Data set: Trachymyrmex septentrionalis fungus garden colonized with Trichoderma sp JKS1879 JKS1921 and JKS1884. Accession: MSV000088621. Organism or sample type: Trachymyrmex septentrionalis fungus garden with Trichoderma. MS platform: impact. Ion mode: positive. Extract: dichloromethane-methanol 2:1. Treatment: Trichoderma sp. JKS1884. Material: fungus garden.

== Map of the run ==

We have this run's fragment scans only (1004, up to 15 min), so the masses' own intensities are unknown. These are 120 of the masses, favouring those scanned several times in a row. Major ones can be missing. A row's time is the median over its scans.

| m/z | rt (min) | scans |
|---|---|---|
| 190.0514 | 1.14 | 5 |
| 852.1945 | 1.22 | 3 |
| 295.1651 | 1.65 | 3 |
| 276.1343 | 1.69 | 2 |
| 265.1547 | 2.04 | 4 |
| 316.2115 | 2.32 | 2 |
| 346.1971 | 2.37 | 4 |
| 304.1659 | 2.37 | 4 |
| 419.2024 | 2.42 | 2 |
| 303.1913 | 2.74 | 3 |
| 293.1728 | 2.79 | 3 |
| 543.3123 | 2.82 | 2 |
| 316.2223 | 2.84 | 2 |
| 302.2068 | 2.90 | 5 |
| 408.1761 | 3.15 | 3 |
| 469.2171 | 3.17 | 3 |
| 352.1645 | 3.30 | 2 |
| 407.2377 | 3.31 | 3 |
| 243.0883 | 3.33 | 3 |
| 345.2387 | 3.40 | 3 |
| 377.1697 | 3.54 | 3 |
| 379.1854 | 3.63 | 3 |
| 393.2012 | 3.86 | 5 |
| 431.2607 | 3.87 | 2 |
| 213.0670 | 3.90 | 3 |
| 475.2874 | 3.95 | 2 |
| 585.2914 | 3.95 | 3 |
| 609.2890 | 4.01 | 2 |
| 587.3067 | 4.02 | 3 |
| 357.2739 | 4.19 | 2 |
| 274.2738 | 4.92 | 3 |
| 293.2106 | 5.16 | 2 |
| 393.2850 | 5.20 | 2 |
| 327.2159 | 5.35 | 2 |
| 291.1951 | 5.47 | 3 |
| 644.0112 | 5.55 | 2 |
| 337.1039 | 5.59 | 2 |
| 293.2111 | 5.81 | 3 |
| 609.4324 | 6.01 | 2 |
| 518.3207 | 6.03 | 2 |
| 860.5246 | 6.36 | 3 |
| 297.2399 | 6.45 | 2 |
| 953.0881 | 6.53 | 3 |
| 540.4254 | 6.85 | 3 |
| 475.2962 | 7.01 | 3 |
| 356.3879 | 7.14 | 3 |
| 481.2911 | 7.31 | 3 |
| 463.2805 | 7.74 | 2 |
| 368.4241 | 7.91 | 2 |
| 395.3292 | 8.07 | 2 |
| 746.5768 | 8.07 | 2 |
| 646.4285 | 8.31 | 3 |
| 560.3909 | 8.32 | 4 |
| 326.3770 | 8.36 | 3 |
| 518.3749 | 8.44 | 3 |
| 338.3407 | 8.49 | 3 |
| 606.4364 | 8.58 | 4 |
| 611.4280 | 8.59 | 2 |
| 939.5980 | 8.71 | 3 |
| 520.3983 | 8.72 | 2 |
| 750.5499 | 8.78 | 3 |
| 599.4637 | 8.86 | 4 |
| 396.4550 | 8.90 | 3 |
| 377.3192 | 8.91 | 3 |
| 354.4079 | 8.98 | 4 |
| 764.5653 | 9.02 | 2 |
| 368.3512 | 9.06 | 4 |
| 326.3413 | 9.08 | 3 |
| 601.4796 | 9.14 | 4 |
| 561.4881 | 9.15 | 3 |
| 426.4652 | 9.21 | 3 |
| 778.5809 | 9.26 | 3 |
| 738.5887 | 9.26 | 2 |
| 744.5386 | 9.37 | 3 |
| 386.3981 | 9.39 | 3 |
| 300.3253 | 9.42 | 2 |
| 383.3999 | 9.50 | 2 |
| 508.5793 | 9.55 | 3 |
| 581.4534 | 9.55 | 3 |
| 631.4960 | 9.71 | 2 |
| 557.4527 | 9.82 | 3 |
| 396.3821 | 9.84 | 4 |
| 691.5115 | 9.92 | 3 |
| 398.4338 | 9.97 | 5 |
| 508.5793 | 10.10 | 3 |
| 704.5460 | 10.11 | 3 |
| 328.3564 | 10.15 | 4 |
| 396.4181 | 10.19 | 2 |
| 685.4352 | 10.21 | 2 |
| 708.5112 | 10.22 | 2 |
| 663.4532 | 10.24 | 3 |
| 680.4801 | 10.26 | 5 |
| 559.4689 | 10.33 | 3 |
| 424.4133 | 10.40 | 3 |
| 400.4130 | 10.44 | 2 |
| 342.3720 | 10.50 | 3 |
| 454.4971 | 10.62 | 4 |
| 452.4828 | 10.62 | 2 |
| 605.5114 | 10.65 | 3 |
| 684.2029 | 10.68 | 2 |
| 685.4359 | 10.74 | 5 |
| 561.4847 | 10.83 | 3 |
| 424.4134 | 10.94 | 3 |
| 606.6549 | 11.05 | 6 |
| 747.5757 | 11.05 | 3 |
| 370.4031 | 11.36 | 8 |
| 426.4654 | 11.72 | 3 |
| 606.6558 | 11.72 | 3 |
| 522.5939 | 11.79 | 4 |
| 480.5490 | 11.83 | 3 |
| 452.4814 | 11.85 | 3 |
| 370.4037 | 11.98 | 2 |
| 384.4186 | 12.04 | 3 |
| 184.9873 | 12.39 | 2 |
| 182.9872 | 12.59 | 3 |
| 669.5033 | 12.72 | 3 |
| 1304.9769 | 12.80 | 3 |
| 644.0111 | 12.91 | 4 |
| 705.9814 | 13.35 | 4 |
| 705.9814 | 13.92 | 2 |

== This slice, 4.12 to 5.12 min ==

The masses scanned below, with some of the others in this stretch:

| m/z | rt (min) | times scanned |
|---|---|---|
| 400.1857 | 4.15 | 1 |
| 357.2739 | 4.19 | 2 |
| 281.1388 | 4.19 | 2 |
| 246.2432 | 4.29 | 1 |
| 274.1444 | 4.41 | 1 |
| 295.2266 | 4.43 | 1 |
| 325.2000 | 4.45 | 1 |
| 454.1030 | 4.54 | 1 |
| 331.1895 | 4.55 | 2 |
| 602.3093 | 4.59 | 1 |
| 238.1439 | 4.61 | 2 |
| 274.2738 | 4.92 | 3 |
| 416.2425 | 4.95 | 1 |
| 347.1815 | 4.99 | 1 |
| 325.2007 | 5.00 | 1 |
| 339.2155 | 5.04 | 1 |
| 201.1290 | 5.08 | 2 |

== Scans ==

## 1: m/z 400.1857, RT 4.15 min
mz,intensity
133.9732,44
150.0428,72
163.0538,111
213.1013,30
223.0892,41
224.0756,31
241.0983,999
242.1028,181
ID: Ion C21H26N3O5+, likely [M+H]+ of C21H25N3O5; structure open. Likely class: Carboxylic acids and derivatives.
Fragment ions:
- 241.0983 C14H13N2O2+
- 223.0892 C14H11N2O+

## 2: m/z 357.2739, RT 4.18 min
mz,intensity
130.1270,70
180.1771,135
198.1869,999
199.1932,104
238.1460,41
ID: Ion C19H37N2O4+, likely [M+H]+ of C19H36N2O4; structure open.
Fragment ions:
- 198.1869 C12H24NO+
- 180.1771 C12H22N+

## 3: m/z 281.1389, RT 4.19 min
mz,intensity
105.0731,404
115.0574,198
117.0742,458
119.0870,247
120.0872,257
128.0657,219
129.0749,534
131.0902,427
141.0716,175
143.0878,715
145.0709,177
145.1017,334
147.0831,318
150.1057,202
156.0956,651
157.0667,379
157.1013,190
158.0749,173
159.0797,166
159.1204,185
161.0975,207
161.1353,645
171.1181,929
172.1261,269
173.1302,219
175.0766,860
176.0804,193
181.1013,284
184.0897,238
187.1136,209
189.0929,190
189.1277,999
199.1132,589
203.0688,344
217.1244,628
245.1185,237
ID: Composition C15H21O5+; not identified further. A better scan would help confirm this.

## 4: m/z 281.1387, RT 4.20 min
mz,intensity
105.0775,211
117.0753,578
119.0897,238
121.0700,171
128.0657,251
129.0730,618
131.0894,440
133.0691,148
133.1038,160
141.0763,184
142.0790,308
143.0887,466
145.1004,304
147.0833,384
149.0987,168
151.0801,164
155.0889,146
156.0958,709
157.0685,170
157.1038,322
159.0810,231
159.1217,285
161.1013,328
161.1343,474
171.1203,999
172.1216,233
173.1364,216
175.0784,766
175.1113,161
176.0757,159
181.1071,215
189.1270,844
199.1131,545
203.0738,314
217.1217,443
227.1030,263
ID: Composition C15H21O5+; not identified further. A better scan would help confirm this. Much of the strong signal is not assigned to this ion.

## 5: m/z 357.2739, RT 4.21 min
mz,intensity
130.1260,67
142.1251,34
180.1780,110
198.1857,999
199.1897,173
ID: Ion C19H37N2O4+, likely [M+H]+ of C19H36N2O4; structure open.
Fragment ions:
- 198.1857 C12H24NO+

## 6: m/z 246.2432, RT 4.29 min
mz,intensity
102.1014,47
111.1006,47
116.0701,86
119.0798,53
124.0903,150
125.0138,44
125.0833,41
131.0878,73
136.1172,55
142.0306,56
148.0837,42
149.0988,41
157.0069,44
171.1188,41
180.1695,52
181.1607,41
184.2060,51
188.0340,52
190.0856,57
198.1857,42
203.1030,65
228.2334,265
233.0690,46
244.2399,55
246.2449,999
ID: Composition C14H32NO2+; not identified further. A better scan would help confirm this.

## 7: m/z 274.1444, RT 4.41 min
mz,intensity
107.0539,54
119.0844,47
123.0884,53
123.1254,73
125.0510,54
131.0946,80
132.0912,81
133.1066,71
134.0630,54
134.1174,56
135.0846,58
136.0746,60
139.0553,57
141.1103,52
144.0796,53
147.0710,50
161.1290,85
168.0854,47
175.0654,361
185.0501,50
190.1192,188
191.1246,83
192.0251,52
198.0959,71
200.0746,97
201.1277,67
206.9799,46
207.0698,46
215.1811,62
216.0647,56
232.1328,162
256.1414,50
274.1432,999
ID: Tentative composition C16H20NO3+.

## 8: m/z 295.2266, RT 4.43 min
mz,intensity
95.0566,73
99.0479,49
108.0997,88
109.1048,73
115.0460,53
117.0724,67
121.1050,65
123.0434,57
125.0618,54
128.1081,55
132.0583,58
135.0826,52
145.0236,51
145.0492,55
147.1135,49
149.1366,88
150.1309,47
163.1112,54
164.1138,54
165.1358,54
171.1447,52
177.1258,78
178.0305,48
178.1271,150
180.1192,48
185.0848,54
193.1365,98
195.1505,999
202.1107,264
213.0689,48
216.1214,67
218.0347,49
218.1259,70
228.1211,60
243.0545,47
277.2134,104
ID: Tentative composition C18H31O3+. Much of the strong signal is not assigned to this ion.

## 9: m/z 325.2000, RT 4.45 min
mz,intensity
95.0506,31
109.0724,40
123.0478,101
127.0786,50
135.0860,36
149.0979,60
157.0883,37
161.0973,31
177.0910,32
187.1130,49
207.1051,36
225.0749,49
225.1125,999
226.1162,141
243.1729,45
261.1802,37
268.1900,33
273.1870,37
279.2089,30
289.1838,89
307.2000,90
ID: Tentative composition C18H29O5+.
Fragment ions:
- 225.1125 C12H17O4+
- 149.0979 C10H13O+

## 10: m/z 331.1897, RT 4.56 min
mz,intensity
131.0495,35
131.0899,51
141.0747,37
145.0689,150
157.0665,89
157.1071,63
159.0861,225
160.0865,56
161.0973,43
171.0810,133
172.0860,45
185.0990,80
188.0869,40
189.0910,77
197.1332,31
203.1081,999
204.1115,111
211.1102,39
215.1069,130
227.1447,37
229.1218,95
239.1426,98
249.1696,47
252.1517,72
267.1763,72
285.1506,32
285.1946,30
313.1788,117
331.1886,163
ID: Likely 15-Hydroxy-7-oxodehydroabietic acid, CC(C)(O)c1ccc2c(c1)C(=O)CC1C(C)(C(=O)O)CCCC21C or a close isomer (C20H26O4, [M+H]+).
Fragment ions:
- 331.1886 precursor
- 267.1763 C19H23O+ (CH2O2 + H2O lost)
- 239.1426 C17H19O+ (C3H8O3 lost)
- 229.1218 C15H17O2+
- 215.1069 C14H15O2+
- 203.1081 C13H15O2+
- 189.0910 C12H13O2+
- 171.0810 C12H11O+
- 161.0973 C11H13O+
- 157.0665 C11H9O+
Candidates for C20H26O4 [M+H]+, with the chance of each:
- 15-Hydroxy-7-oxodehydroabietic acid, CC(C)(O)c1ccc2c(c1)C(=O)CC1C(C)(C(=O)O)CCCC21C, p=0.31
- not listed, p=0.69

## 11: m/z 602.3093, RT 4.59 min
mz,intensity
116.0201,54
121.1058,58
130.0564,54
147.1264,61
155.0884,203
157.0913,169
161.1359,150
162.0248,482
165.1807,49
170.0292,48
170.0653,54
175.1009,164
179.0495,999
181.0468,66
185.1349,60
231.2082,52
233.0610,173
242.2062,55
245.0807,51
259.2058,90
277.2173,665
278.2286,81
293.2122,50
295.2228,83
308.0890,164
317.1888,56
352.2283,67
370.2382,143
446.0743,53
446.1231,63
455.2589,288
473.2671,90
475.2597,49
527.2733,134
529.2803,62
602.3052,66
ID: Ion C28H48N3O9S+, likely [M+H]+ of C28H47N3O9S; structure open. Likely class: Carboxylic acids and derivatives.
Fragment ions:
- 527.2733 C27H43O8S+ (CH5N3O lost)
- 446.1231 C17H24N3O9S+
- 352.2283 C15H34N3O4S+
- 293.2122 C18H29O3+
- 278.2286 C13H32N3OS+
- 277.2173 C18H29O2+
- 231.2082 C12H27N2O2+
- 185.1349 C14H17+
- 181.0468 C4H9N2O6+
- 175.1009 C11H13NO+•
- 170.0653 C8H12NOS+
- 162.0248 C8H6N2S+•
- 161.1359 C9H21S+

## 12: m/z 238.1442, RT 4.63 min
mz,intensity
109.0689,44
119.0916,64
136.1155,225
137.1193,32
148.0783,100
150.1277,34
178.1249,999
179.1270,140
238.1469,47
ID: Ion C13H20NO3+, likely [M+H]+ of C13H19NO3; structure open. A better scan would help confirm this.
Fragment ions:
- 238.1469 precursor
- 178.1249 C11H16NO+ (C2H4O2 lost)

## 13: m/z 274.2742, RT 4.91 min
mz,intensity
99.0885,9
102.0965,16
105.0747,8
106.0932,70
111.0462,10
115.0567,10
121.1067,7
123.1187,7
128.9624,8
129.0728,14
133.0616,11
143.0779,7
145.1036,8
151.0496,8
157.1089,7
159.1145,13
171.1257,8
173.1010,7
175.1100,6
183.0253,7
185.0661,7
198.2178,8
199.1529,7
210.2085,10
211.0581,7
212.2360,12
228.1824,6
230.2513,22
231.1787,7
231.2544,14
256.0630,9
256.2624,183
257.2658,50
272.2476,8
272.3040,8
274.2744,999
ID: Composition C16H36NO2+; not identified further. A better scan would help confirm this.

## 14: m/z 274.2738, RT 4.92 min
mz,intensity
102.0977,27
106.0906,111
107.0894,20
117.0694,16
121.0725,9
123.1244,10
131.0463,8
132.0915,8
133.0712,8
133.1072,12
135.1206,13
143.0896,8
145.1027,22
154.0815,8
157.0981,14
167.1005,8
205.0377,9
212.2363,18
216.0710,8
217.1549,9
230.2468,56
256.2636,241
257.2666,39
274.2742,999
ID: Ion C16H36NO2+, likely [M+H]+ of C16H35NO2; structure open.
Fragment ions:
- 274.2742 precursor
- 256.2636 C16H34NO+ (H2O lost)
Candidates for C16H35NO2 [M+H]+, with the chance of each:
- Lauryldiethanolamine, CCCCCCCCCCCCN(CCO)CCO, p=0.10
- not listed, p=0.90

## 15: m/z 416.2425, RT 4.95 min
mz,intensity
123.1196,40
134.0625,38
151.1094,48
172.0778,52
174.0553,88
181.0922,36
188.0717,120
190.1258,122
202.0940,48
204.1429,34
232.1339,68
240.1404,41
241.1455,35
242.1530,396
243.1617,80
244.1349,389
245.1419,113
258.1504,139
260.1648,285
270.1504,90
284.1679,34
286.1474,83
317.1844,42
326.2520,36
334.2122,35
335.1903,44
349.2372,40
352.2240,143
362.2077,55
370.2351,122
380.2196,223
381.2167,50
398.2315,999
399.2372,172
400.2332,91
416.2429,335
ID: Composition C24H34NO5+; not identified further.

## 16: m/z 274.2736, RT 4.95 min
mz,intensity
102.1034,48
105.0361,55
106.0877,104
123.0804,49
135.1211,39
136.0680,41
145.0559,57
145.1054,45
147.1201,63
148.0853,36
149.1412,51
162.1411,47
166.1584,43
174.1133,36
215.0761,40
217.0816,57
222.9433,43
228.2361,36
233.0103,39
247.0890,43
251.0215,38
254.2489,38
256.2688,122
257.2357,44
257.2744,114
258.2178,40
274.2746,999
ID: Tentative composition C16H36NO2+.

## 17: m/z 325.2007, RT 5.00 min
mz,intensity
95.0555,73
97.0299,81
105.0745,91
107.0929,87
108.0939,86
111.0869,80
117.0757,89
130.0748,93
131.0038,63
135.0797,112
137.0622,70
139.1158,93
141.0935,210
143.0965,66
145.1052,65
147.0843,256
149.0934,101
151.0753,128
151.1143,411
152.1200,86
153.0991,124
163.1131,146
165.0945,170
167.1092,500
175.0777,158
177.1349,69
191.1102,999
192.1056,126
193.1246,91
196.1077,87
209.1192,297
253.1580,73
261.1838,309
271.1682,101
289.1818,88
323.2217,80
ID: Tentative composition C18H29O5+. A better scan would help confirm this. Much of the strong signal is not assigned to this ion.

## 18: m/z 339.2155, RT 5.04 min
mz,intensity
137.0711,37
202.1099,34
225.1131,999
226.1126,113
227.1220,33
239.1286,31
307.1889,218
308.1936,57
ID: Ion C19H31O5+, likely [M+H]+ of C19H30O5; structure open. A better scan would help confirm this.
Fragment ions:
- 225.1131 C12H17O4+

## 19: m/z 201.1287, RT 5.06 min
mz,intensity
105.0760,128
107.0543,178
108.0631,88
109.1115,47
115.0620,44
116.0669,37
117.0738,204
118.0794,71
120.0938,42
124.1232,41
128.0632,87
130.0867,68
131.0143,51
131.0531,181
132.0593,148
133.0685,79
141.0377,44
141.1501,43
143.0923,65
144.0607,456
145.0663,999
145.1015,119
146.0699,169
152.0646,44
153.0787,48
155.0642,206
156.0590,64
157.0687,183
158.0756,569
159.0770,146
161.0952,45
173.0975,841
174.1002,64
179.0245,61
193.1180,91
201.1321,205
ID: Tentative composition C14H17O+. The call may need more than this one scan. Much of the strong signal is not assigned to this ion.

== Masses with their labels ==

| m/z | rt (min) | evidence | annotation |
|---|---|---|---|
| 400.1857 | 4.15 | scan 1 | probably C21H25N3O5 [M+H]+ |
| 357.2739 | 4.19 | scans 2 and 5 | probably C19H36N2O4 [M+H]+ |
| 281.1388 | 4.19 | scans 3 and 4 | probably C15H21O5+ |
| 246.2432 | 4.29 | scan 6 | probably C14H32NO2+ |
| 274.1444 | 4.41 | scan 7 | tentatively C16H20NO3+ |
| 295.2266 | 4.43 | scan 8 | tentatively C18H31O3+ (the spectrum may be mixed) |
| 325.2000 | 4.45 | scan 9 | tentatively C18H29O5+ |
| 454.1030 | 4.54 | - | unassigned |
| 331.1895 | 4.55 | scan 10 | likely 15-Hydroxy-7-oxodehydroabietic acid or an isomer, C20H26O4 [M+H]+ |
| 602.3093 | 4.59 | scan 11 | probably C28H47N3O9S [M+H]+ |
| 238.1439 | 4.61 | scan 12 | probably C13H19NO3 [M+H]+ |
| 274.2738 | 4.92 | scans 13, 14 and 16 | probably C16H35NO2 [M+H]+ |
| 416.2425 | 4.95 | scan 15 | probably C24H34NO5+ |
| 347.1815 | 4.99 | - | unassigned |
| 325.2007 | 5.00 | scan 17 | tentatively C18H29O5+ (the spectrum may be mixed) |
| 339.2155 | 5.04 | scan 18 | probably C19H30O5 [M+H]+ |
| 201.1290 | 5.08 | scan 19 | tentatively C14H17O+ (the spectrum may be mixed) |